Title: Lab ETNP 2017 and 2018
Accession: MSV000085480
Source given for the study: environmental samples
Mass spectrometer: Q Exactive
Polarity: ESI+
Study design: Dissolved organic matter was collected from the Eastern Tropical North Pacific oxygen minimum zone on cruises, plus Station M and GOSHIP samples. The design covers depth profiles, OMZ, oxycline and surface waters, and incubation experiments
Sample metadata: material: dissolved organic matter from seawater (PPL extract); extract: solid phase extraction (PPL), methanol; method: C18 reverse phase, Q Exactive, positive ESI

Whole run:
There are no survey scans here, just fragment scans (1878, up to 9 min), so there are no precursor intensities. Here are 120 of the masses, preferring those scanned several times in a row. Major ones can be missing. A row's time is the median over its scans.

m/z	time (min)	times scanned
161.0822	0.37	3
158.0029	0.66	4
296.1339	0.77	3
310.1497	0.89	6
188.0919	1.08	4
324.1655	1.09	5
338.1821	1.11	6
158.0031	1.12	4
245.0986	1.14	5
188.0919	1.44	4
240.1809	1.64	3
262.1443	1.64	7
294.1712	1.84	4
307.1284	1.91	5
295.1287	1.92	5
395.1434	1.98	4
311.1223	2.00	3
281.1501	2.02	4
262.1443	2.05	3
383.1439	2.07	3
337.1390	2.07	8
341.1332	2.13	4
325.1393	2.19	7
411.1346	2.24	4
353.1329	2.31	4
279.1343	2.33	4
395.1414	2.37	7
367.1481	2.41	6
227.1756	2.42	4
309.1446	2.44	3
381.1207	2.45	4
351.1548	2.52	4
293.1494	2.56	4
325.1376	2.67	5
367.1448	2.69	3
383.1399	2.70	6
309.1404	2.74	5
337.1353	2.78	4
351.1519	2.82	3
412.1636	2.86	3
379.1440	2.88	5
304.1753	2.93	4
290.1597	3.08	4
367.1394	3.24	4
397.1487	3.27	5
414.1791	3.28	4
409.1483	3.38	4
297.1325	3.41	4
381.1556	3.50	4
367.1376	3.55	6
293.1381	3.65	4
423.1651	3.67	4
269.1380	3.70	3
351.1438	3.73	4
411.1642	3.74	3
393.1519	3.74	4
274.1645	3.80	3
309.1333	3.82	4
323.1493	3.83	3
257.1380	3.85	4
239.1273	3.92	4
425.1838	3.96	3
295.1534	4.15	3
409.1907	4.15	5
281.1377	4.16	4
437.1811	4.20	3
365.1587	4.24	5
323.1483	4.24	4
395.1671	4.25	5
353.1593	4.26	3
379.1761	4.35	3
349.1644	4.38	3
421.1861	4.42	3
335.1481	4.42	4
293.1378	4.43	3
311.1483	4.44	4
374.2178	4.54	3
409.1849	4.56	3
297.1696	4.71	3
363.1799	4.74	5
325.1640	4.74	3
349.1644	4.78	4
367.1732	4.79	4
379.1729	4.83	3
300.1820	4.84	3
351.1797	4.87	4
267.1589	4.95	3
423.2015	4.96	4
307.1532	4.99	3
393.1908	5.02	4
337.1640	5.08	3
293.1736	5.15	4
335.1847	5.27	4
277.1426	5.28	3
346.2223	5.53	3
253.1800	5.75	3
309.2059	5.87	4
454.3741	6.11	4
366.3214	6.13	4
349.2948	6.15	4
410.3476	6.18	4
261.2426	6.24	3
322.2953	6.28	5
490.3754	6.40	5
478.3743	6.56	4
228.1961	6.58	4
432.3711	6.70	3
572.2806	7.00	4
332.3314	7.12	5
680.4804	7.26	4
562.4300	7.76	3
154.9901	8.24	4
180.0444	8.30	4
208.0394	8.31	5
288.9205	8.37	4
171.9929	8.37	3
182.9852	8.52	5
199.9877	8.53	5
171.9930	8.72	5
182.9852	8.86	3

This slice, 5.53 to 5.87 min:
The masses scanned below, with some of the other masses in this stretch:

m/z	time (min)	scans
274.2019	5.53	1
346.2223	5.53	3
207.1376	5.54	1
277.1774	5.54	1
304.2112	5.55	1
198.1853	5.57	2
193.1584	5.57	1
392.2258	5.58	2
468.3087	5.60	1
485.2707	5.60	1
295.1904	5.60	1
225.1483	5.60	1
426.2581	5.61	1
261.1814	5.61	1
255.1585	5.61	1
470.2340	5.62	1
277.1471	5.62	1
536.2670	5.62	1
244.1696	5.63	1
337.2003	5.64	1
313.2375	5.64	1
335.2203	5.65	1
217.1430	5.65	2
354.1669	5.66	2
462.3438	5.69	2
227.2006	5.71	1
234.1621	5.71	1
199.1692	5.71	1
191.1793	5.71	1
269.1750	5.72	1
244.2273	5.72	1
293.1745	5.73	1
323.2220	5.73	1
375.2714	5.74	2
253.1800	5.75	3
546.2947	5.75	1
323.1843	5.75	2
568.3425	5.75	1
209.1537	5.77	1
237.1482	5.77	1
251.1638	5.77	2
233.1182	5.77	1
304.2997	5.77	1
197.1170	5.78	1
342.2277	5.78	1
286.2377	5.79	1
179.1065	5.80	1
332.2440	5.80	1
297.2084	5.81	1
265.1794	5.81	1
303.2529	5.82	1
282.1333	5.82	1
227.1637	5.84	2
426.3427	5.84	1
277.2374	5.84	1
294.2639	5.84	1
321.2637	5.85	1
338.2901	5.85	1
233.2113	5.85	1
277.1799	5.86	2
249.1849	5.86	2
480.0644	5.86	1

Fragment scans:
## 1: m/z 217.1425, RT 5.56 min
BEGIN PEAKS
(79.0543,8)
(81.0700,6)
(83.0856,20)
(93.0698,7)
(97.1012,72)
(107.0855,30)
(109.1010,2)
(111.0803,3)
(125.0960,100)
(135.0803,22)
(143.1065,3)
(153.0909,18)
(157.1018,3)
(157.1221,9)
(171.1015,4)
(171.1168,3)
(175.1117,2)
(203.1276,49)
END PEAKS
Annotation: [M+H]+ of C11H20O4, probably Dimethyl azelate, COC(=O)CCCCCCCC(=O)OC. (p = 0.71). Likely class: Fatty Acyls.
Ranked candidates for C11H20O4 [M+H]+: Dimethyl azelate, COC(=O)CCCCCCCC(=O)OC 0.71; 10-Methoxy-10-oxodecanoic acid, COC(=O)CCCCCCCCC(=O)O 0.04; something else 0.25
Peaks: 203.1276: C10H19O4+; 171.1015: C9H15O3+; 157.1221: C9H17O2+; 153.0909: C9H13O2+; 135.0803: C9H11O+; 125.0960: C8H13O+; 107.0855: C8H11+; 97.1012: C7H13+; 93.0698: C7H9+; 83.0856: C6H11+; 81.0700: C6H9+; 79.0543: C6H7+

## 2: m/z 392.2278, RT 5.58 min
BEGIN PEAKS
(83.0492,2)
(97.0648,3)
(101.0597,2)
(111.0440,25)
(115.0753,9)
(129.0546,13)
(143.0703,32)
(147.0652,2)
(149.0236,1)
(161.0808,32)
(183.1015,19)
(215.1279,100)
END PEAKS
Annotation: C18H34NO8+; most likely C18H30O8 as [M+NH4]+. No structure assigned. (p = 1.00).
Ranked candidates for C18H30O8 [M+NH4]+: COC(=O)CCCCC(=O)OCCCCOC(=O)CCCCC(=O)OC 0.31; something else 0.69
Peaks: 215.1279: C11H19O4+; 183.1015: C10H15O3+; 161.0808: C7H13O4+; 143.0703: C7H11O3+; 129.0546: C6H9O3+; 115.0753: C6H11O2+; 111.0440: C6H7O2+

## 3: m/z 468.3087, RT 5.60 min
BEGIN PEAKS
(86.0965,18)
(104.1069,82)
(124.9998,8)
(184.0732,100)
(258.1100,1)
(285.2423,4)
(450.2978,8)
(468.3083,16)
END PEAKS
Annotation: Level 3: LPC 14:0 | C22H46NO7P | [M+H]+.
Peaks: 468.3083: C22H47NO7P+ (precursor); 450.2978: C22H45NO6P+; 184.0732: C5H15NO4P+; 124.9998: C2H6O4P+; 104.1069: C5H14NO+; 86.0965: C5H12N+

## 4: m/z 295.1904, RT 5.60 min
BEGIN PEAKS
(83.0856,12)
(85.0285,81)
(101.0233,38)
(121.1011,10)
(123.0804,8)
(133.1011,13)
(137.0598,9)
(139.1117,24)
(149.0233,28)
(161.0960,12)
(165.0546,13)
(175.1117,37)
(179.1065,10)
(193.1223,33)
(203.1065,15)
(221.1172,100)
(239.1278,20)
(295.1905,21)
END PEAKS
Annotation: C17H27O4+; most likely C17H26O4 as [M+H]+. No structure assigned. (p = 0.86).
Peaks: 295.1905: C17H27O4+ (precursor); 239.1278: C13H19O4+; 221.1172: C13H17O3+; 193.1223: C12H17O2+; 179.1065: C11H15O2+; 175.1117: C12H15O+; 165.0546: C9H9O3+; 161.0960: C11H13O+; 149.0233: C8H5O3+; 139.1117: C9H15O+; 137.0598: C8H9O2+; 133.1011: C10H13+; 101.0233: C4H5O3+; 85.0285: C4H5O2+; 83.0856: C6H11+

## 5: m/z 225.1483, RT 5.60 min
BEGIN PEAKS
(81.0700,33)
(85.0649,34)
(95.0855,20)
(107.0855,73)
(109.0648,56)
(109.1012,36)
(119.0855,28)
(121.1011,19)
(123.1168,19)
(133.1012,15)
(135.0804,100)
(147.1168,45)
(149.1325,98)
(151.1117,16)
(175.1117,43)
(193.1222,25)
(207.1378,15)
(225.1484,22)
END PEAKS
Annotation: C13H21O3+; most likely C13H20O3 as [M+H]+. No structure assigned. (p = 0.78).
Peaks: 225.1484: C13H21O3+ (precursor); 207.1378: C13H19O2+; 193.1222: C12H17O2+; 175.1117: C12H15O+; 151.1117: C10H15O+; 149.1325: C11H17+; 147.1168: C11H15+; 135.0804: C9H11O+; 133.1012: C10H13+; 123.1168: C9H15+; 119.0855: C9H11+; 109.1012: C8H13+; 109.0648: C7H9O+; 107.0855: C8H11+; 95.0855: C7H11+; 85.0649: C5H9O+; 81.0700: C6H9+

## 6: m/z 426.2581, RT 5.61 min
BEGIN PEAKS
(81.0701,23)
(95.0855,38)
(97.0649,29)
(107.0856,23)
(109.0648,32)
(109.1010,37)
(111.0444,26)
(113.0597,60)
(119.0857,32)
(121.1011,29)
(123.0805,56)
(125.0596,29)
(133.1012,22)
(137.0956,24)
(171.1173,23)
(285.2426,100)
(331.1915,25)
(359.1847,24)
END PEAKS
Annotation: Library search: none. No confident formula. Fragments with one fitting formula: 171.1173 C13H15+, 133.1012 C10H13+, 125.0596 C7H9O2+, 119.0857 C9H11+, 113.0597 C6H9O2+, 111.0444 C6H7O2+, 109.1010 C8H13+, 109.0648 C7H9O+, 107.0856 C8H11+, 97.0649 C6H9O+, 95.0855 C7H11+, 81.0701 C6H9+.

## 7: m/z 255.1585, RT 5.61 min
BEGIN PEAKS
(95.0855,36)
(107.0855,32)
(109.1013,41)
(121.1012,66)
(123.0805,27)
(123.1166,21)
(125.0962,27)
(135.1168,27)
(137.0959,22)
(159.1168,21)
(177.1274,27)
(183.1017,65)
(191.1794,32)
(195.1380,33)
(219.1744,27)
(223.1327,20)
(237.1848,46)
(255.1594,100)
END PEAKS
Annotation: The ion is C14H23O4+. Another ion of the same compound would help confirm this. (p = 0.98).
Peaks: 255.1594: C14H23O4+ (precursor); 223.1327: C13H19O3+; 195.1380: C12H19O2+; 183.1017: C10H15O3+; 177.1274: C12H17O+; 159.1168: C12H15+; 137.0959: C9H13O+; 135.1168: C10H15+; 125.0962: C8H13O+; 123.1166: C9H15+; 109.1013: C8H13+; 107.0855: C8H11+; 95.0855: C7H11+

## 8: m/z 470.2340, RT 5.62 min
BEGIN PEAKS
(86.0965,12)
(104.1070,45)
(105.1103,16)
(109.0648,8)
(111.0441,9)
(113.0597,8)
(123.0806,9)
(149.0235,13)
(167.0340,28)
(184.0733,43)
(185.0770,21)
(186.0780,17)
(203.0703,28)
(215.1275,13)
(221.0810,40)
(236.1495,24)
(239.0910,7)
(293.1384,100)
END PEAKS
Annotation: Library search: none. No confident formula. Fragments with one fitting formula: 113.0597 C6H9O2+, 111.0441 C6H7O2+, 109.0648 C7H9O+, 104.1070 C5H14NO+, 86.0965 C5H12N+.

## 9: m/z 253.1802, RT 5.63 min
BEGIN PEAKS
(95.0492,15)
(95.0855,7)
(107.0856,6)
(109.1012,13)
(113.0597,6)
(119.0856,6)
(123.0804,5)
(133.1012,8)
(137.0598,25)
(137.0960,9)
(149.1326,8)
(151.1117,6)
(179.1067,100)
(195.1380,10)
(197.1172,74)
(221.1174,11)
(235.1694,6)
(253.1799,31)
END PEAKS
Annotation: C15H25O3+; most likely C15H24O3 as [M+H]+. No structure assigned. (p = 0.92).
Peaks: 253.1799: C15H25O3+ (precursor); 235.1694: C15H23O2+; 197.1172: C11H17O3+; 195.1380: C12H19O2+; 179.1067: C11H15O2+; 151.1117: C10H15O+; 149.1326: C11H17+; 137.0960: C9H13O+; 137.0598: C8H9O2+; 133.1012: C10H13+; 119.0856: C9H11+; 113.0597: C6H9O2+; 109.1012: C8H13+; 107.0856: C8H11+; 95.0855: C7H11+; 95.0492: C6H7O+

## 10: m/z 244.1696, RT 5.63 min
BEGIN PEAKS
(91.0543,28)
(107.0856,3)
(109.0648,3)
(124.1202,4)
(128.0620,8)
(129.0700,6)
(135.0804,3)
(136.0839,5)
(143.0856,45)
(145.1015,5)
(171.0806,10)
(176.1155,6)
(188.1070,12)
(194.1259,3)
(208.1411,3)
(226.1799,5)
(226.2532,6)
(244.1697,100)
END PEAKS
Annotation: C16H22NO+; most likely C16H21NO as [M+H]+. No structure assigned. (p = 0.75).
Ranked candidates for C16H21NO [M+H]+: Isobutylphendienamide, CC(C)CNC(=O)C=CC=CCc1ccccc1 0.38; Dienomycin C, CC1C(O)CCNC1C=CC=Cc1ccccc1 0.04; something else 0.58
Peaks: 244.1697: C16H22NO+ (precursor); 188.1070: C12H14NO+; 171.0806: C12H11O+; 145.1015: C11H13+; 143.0856: C11H11+; 135.0804: C9H11O+; 129.0700: C10H9+; 128.0620: C10H8+•; 109.0648: C7H9O+; 107.0856: C8H11+; 91.0543: C7H7+

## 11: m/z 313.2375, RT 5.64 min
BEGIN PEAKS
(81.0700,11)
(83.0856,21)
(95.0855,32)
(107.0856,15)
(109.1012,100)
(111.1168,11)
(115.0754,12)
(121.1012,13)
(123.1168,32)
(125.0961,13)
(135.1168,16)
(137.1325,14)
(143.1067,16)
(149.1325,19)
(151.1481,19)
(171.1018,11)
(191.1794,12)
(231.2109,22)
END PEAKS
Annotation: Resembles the [M+H]+ spectrum of Nephrosteranic acid (CCCCCCCCCCCC1OC(=O)C(C)C1C(=O)O, m/z 299.2217); the precursor differs by +CH2. Ion C18H33O4+, neutral C18H32O4. Treat the relationship as a lead only.
Peaks: 231.2109: C17H27+; 191.1794: C14H23+; 151.1481: C11H19+; 149.1325: C11H17+; 137.1325: C10H17+; 135.1168: C10H15+; 125.0961: C8H13O+; 123.1168: C9H15+; 111.1168: C8H15+; 109.1012: C8H13+; 107.0856: C8H11+; 95.0855: C7H11+; 83.0856: C6H11+; 81.0700: C6H9+

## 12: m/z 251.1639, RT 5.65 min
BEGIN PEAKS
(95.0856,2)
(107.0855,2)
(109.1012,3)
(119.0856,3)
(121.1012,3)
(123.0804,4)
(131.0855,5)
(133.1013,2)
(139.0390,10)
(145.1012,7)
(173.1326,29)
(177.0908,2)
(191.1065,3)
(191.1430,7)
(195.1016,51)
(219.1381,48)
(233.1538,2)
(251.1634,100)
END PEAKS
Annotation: Level 3: related to the [M+H]+ ion of Methyl jasmonate, CCC=CCC1C(=O)CCC1CC(=O)OC, with +C2H2 (+26.0157 Da). So [M+H]+ of C15H22O3. The link is tentative.
Peaks: 251.1634: C15H23O3+ (precursor); 233.1538: C15H21O2+; 219.1381: C14H19O2+; 195.1016: C11H15O3+; 191.1430: C13H19O+; 191.1065: C12H15O2+; 177.0908: C11H13O2+; 173.1326: C13H17+; 145.1012: C11H13+; 133.1013: C10H13+; 131.0855: C10H11+; 119.0856: C9H11+; 109.1012: C8H13+; 107.0855: C8H11+; 95.0856: C7H11+

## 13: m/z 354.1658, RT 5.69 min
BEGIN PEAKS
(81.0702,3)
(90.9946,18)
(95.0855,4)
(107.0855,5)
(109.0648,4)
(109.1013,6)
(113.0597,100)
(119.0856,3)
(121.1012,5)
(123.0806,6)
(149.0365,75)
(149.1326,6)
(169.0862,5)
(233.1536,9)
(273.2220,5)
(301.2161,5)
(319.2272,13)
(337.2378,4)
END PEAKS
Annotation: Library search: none. No confident formula. Fragments with one fitting formula: 149.1326 C11H17+, 113.0597 C6H9O2+, 109.1013 C8H13+.

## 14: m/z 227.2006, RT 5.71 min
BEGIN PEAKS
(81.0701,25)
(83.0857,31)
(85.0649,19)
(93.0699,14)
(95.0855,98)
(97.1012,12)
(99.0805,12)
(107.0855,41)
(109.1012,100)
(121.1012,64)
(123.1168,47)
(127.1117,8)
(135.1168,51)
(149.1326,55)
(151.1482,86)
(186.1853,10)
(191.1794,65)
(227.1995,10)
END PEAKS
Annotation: The ion is C14H27O2+. (p = 1.00).
Peaks: 227.1995: C14H27O2+ (precursor); 191.1794: C14H23+; 151.1482: C11H19+; 149.1326: C11H17+; 127.1117: C8H15O+; 123.1168: C9H15+; 109.1012: C8H13+; 107.0855: C8H11+; 99.0805: C6H11O+; 97.1012: C7H13+; 95.0855: C7H11+; 93.0699: C7H9+; 85.0649: C5H9O+; 83.0857: C6H11+; 81.0701: C6H9+

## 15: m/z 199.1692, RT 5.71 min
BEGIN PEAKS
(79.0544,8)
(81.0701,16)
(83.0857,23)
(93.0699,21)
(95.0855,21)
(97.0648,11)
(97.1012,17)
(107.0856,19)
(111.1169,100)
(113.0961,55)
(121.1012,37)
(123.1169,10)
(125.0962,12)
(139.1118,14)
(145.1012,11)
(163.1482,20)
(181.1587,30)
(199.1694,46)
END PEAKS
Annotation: The ion is C12H23O2+. (p = 1.00).
Peaks: 199.1694: C12H23O2+ (precursor); 181.1587: C12H21O+; 163.1482: C12H19+; 139.1118: C9H15O+; 125.0962: C8H13O+; 123.1169: C9H15+; 113.0961: C7H13O+; 111.1169: C8H15+; 107.0856: C8H11+; 97.1012: C7H13+; 97.0648: C6H9O+; 95.0855: C7H11+; 93.0699: C7H9+; 83.0857: C6H11+; 81.0701: C6H9+; 79.0544: C6H7+

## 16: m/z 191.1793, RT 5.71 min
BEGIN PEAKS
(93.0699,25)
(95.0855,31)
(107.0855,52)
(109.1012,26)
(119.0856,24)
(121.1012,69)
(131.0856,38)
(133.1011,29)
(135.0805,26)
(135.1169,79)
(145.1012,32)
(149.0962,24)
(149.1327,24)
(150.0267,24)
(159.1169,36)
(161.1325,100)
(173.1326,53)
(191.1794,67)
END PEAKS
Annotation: The ion is C14H23+. (p = 1.00).
Peaks: 191.1794: C14H23+ (precursor); 161.1325: C12H17+; 149.1327: C11H17+; 135.1169: C10H15+; 133.1011: C10H13+; 119.0856: C9H11+; 109.1012: C8H13+; 107.0855: C8H11+; 95.0855: C7H11+; 93.0699: C7H9+

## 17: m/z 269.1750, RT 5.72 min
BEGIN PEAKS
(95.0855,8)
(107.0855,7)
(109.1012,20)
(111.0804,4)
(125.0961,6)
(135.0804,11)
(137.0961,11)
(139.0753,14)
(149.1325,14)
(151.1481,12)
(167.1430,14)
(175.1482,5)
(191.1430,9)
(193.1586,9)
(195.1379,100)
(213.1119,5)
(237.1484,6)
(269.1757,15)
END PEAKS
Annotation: C15H25O4+; most likely C15H24O4 as [M+H]+. No structure assigned. (p = 0.91).
Peaks: 269.1757: C15H25O4+ (precursor); 237.1484: C14H21O3+; 213.1119: C11H17O4+; 195.1379: C12H19O2+; 193.1586: C13H21O+; 191.1430: C13H19O+; 175.1482: C13H19+; 167.1430: C11H19O+; 151.1481: C11H19+; 149.1325: C11H17+; 139.0753: C8H11O2+; 137.0961: C9H13O+; 135.0804: C9H11O+; 125.0961: C8H13O+; 111.0804: C7H11O+; 109.1012: C8H13+; 107.0855: C8H11+; 95.0855: C7H11+

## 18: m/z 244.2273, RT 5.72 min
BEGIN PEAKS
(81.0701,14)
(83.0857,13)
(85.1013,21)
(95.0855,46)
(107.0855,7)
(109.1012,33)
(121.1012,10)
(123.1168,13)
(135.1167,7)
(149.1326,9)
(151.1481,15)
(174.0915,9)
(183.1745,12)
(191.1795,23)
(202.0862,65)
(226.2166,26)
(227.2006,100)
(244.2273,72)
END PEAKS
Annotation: Tentatively the lipid NAE 12:0 (C14H29NO2, [M+H]+). (p = 0.55).
Peaks: 244.2273: C14H30NO2+ (precursor); 227.2006: C14H27O2+; 226.2166: C14H28NO+; 191.1795: C14H23+; 183.1745: C12H23O+; 151.1481: C11H19+; 149.1326: C11H17+; 123.1168: C9H15+; 109.1012: C8H13+; 107.0855: C8H11+; 95.0855: C7H11+; 85.1013: C6H13+; 83.0857: C6H11+; 81.0701: C6H9+

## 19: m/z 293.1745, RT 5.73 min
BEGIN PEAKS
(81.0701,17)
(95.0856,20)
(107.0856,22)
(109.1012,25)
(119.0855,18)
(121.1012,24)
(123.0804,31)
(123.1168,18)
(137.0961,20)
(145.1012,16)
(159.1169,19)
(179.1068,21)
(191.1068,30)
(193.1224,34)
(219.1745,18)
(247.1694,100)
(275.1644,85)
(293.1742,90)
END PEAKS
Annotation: The ion is C17H25O4+. (p = 1.00).
Peaks: 293.1742: C17H25O4+ (precursor); 275.1644: C17H23O3+; 247.1694: C16H23O2+; 219.1745: C15H23O+; 193.1224: C12H17O2+; 191.1068: C12H15O2+; 179.1068: C11H15O2+; 159.1169: C12H15+; 145.1012: C11H13+; 137.0961: C9H13O+; 123.1168: C9H15+; 119.0855: C9H11+; 109.1012: C8H13+; 107.0856: C8H11+; 95.0856: C7H11+; 81.0701: C6H9+

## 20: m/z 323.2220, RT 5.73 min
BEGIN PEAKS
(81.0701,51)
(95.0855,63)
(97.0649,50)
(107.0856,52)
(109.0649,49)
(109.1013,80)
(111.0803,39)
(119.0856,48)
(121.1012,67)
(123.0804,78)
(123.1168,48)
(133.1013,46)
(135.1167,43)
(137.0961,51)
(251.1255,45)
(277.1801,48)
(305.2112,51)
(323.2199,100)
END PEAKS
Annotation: The ion is C19H31O4+. (p = 0.99).
Peaks: 323.2199: C19H31O4+ (precursor); 305.2112: C19H29O3+; 277.1801: C17H25O3+; 137.0961: C9H13O+; 135.1167: C10H15+; 133.1013: C10H13+; 123.1168: C9H15+; 119.0856: C9H11+; 111.0803: C7H11O+; 109.1013: C8H13+; 109.0649: C7H9O+; 107.0856: C8H11+; 97.0649: C6H9O+; 95.0855: C7H11+; 81.0701: C6H9+

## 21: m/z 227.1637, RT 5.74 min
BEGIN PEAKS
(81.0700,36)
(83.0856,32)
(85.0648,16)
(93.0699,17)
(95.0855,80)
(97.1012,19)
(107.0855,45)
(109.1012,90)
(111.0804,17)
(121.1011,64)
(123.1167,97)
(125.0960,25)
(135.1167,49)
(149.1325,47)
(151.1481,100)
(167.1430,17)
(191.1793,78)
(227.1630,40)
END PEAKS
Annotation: C13H23O3+; most likely C13H22O3 as [M+H]+. No structure assigned. (p = 0.82).
Peaks: 227.1630: C13H23O3+ (precursor); 167.1430: C11H19O+; 151.1481: C11H19+; 149.1325: C11H17+; 135.1167: C10H15+; 125.0960: C8H13O+; 123.1167: C9H15+; 111.0804: C7H11O+; 109.1012: C8H13+; 107.0855: C8H11+; 97.1012: C7H13+; 95.0855: C7H11+; 93.0699: C7H9+; 85.0648: C5H9O+; 83.0856: C6H11+; 81.0700: C6H9+

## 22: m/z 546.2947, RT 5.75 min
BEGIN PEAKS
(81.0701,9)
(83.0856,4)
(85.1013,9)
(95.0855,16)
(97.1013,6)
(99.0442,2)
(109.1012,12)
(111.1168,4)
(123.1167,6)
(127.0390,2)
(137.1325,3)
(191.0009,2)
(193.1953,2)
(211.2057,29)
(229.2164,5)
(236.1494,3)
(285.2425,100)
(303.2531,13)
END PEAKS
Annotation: Tentatively the lipid SQMG 14:0 (C23H44O11S, [M+NH4]+). (p = 0.67).
Peaks: 303.2531: C17H35O4+; 285.2425: C17H33O3+; 229.2164: C14H29O2+; 211.2057: C14H27O+; 123.1167: C9H15+; 111.1168: C8H15+; 109.1012: C8H13+; 97.1013: C7H13+; 95.0855: C7H11+; 85.1013: C6H13+; 81.0701: C6H9+

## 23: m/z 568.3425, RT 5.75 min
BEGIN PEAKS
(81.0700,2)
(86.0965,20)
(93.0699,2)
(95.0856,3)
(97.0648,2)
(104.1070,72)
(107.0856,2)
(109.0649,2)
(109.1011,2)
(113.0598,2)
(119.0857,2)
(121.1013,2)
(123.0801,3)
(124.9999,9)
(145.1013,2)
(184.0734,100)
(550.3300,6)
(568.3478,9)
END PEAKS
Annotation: LPC 22:6, C30H50NO7P, [M+H]+; lysophosphatidylcholine by its class-specific fragments. Double-bond position and branching are not determined.
Peaks: 550.3300: C30H49NO6P+; 184.0734: C5H15NO4P+; 124.9999: C2H6O4P+; 104.1070: C5H14NO+; 86.0965: C5H12N+

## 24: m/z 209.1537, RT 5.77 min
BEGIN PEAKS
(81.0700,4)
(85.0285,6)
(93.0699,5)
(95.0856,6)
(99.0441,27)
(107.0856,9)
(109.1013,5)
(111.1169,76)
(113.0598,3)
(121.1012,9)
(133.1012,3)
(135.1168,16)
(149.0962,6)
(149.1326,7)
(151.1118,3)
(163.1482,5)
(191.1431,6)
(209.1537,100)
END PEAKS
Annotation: The ion is C13H21O2+. (p = 1.00).
Peaks: 209.1537: C13H21O2+ (precursor); 191.1431: C13H19O+; 163.1482: C12H19+; 151.1118: C10H15O+; 149.1326: C11H17+; 149.0962: C10H13O+; 135.1168: C10H15+; 133.1012: C10H13+; 113.0598: C6H9O2+; 111.1169: C8H15+; 109.1013: C8H13+; 107.0856: C8H11+; 99.0441: C5H7O2+; 95.0856: C7H11+; 93.0699: C7H9+; 85.0285: C4H5O2+; 81.0700: C6H9+

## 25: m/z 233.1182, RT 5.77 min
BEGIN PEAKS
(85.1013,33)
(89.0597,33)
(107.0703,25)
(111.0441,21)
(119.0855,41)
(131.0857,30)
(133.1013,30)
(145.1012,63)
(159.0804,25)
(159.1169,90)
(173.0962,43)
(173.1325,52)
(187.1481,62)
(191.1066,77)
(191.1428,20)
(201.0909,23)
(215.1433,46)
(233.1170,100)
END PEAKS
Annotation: The ion is C14H17O3+. (p = 1.00).
Peaks: 233.1170: C14H17O3+ (precursor); 201.0909: C13H13O2+; 191.1066: C12H15O2+; 173.0962: C12H13O+; 159.1169: C12H15+; 159.0804: C11H11O+; 145.1012: C11H13+; 133.1013: C10H13+; 131.0857: C10H11+; 119.0855: C9H11+; 111.0441: C6H7O2+; 107.0703: C4H11O3+; 85.1013: C6H13+

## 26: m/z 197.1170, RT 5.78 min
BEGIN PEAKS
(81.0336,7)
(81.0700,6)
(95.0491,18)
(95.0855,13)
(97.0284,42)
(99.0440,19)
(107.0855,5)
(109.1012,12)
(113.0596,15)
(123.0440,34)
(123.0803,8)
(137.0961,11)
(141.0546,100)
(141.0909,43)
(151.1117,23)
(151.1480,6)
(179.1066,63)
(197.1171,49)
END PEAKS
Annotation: The ion is C11H17O3+. (p = 1.00).
Peaks: 197.1171: C11H17O3+ (precursor); 179.1066: C11H15O2+; 151.1117: C10H15O+; 141.0909: C8H13O2+; 141.0546: C7H9O3+; 137.0961: C9H13O+; 123.0440: C7H7O2+; 113.0596: C6H9O2+; 109.1012: C8H13+; 107.0855: C8H11+; 99.0440: C5H7O2+; 97.0284: C5H5O2+; 95.0855: C7H11+; 95.0491: C6H7O+; 81.0700: C6H9+; 81.0336: C5H5O+

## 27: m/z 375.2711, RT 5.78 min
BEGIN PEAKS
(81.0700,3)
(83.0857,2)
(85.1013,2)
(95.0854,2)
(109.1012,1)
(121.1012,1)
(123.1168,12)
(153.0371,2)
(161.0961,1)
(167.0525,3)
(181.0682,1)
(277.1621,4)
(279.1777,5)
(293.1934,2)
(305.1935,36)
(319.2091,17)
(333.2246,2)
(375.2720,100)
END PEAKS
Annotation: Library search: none. Tentative formulas, best first: C24H39OS+, score 0.39. Losses from the precursor: C4H8 to 319.2091. Fragments with one fitting formula: 123.1168 C9H15+, 95.0854 C7H11+, 85.1013 C6H13+, 83.0857 C6H11+, 81.0700 C6H9+.

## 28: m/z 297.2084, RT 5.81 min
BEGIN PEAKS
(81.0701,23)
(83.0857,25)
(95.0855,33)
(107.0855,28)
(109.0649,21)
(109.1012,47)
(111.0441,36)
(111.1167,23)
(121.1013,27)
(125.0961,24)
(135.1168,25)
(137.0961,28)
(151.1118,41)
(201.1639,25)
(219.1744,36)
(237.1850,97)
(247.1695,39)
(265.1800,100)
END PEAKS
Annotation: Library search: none. No confident formula. Fragments with one fitting formula: 135.1168 C10H15+, 111.1167 C8H15+, 109.1012 C8H13+, 107.0855 C8H11+, 95.0855 C7H11+, 83.0857 C6H11+, 81.0701 C6H9+.

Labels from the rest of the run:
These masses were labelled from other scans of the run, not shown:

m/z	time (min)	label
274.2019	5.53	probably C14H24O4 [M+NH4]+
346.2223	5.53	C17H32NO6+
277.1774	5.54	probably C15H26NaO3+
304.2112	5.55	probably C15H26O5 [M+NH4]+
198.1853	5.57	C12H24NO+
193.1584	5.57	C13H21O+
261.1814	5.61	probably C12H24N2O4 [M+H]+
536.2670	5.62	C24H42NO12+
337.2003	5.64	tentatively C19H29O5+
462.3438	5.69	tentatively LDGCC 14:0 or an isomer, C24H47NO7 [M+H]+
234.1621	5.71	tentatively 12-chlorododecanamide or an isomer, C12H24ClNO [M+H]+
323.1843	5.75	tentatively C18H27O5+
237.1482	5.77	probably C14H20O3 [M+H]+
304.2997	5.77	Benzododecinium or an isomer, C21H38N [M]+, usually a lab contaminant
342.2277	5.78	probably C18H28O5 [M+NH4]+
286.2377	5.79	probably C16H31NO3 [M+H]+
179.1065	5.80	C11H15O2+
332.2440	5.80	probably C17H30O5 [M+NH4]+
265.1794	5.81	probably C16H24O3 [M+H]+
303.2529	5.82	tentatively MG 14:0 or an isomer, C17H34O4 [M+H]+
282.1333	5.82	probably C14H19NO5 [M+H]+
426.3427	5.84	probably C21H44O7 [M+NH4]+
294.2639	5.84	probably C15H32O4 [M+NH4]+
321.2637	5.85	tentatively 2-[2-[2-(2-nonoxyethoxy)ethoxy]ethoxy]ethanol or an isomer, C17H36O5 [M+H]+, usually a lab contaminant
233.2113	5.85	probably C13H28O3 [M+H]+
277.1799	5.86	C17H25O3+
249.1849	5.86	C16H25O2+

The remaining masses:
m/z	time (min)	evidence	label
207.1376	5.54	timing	probably [M+H-H2O]+ of the molecule that gives 225.1483 (C13H20O3)
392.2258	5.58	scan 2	probably C18H30O8 [M+NH4]+
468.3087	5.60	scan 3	LPC 14:0, C22H46NO7P [M+H]+
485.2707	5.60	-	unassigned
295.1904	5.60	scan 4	probably C17H26O4 [M+H]+
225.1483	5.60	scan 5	probably C13H20O3 [M+H]+
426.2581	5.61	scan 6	unassigned
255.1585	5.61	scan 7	probably C14H23O4+
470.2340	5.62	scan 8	unassigned
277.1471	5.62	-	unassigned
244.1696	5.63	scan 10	probably C16H21NO [M+H]+
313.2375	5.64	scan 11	probably C18H32O4 [M+H]+
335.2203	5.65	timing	probably [M+Na]+ of the molecule that gives 313.2375 (C18H32O4)
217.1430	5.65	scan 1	likely Dimethyl azelate, C11H20O4 [M+H]+
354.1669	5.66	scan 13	unassigned
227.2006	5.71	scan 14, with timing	probably [M+H-NH3]+ of the molecule that gives 244.2273 (tentatively NAE 12:0)
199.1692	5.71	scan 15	C12H23O2+
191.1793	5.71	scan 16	C14H23+
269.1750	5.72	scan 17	probably C15H24O4 [M+H]+
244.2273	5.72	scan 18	tentatively NAE 12:0, C14H29NO2 [M+H]+
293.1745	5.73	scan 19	C17H25O4+
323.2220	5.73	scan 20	C19H31O4+
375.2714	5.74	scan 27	unassigned
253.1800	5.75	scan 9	probably C15H24O3 [M+H]+
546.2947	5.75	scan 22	tentatively SQMG 14:0, C23H44O11S [M+NH4]+
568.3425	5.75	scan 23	LPC 22:6, C30H50NO7P [M+H]+
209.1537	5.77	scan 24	C13H21O2+
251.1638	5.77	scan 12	probably C15H22O3 [M+H]+
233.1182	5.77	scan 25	C14H17O3+
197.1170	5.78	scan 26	C11H17O3+
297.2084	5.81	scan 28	unassigned
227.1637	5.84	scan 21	probably C13H22O3 [M+H]+
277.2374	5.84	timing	probably [M+H]+ of the molecule that gives 294.2639 (C15H32O4)
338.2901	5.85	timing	probably [M+NH4]+ of the molecule that gives 321.2637 (C17H36O5), usually a lab contaminant
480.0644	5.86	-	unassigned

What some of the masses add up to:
- At 5.60 min, 2 masses probably come from one molecule, C13H20O3: 225.1483 [M+H]+ and 207.1376 [M+H-H2O]+.
- At 5.64 min, 2 masses probably come from one molecule, C18H32O4: 313.2375 [M+H]+ and 335.2203 [M+Na]+.
- At 5.72 min, 2 masses probably come from one molecule, tentatively NAE 12:0 (C14H29NO2): 244.2273 [M+H]+ and 227.2006 [M+H-NH3]+.
- At 5.84 min, 2 masses probably come from one molecule, C15H32O4: 294.2639 [M+NH4]+ and 277.2374 [M+H]+.
- At 5.85 min, 2 masses probably come from one molecule, tentatively 2-[2-[2-(2-nonoxyethoxy)ethoxy]ethoxy]ethanol or an isomer (C17H36O5), usually a lab contaminant: 321.2637 [M+H]+ and 338.2901 [M+NH4]+.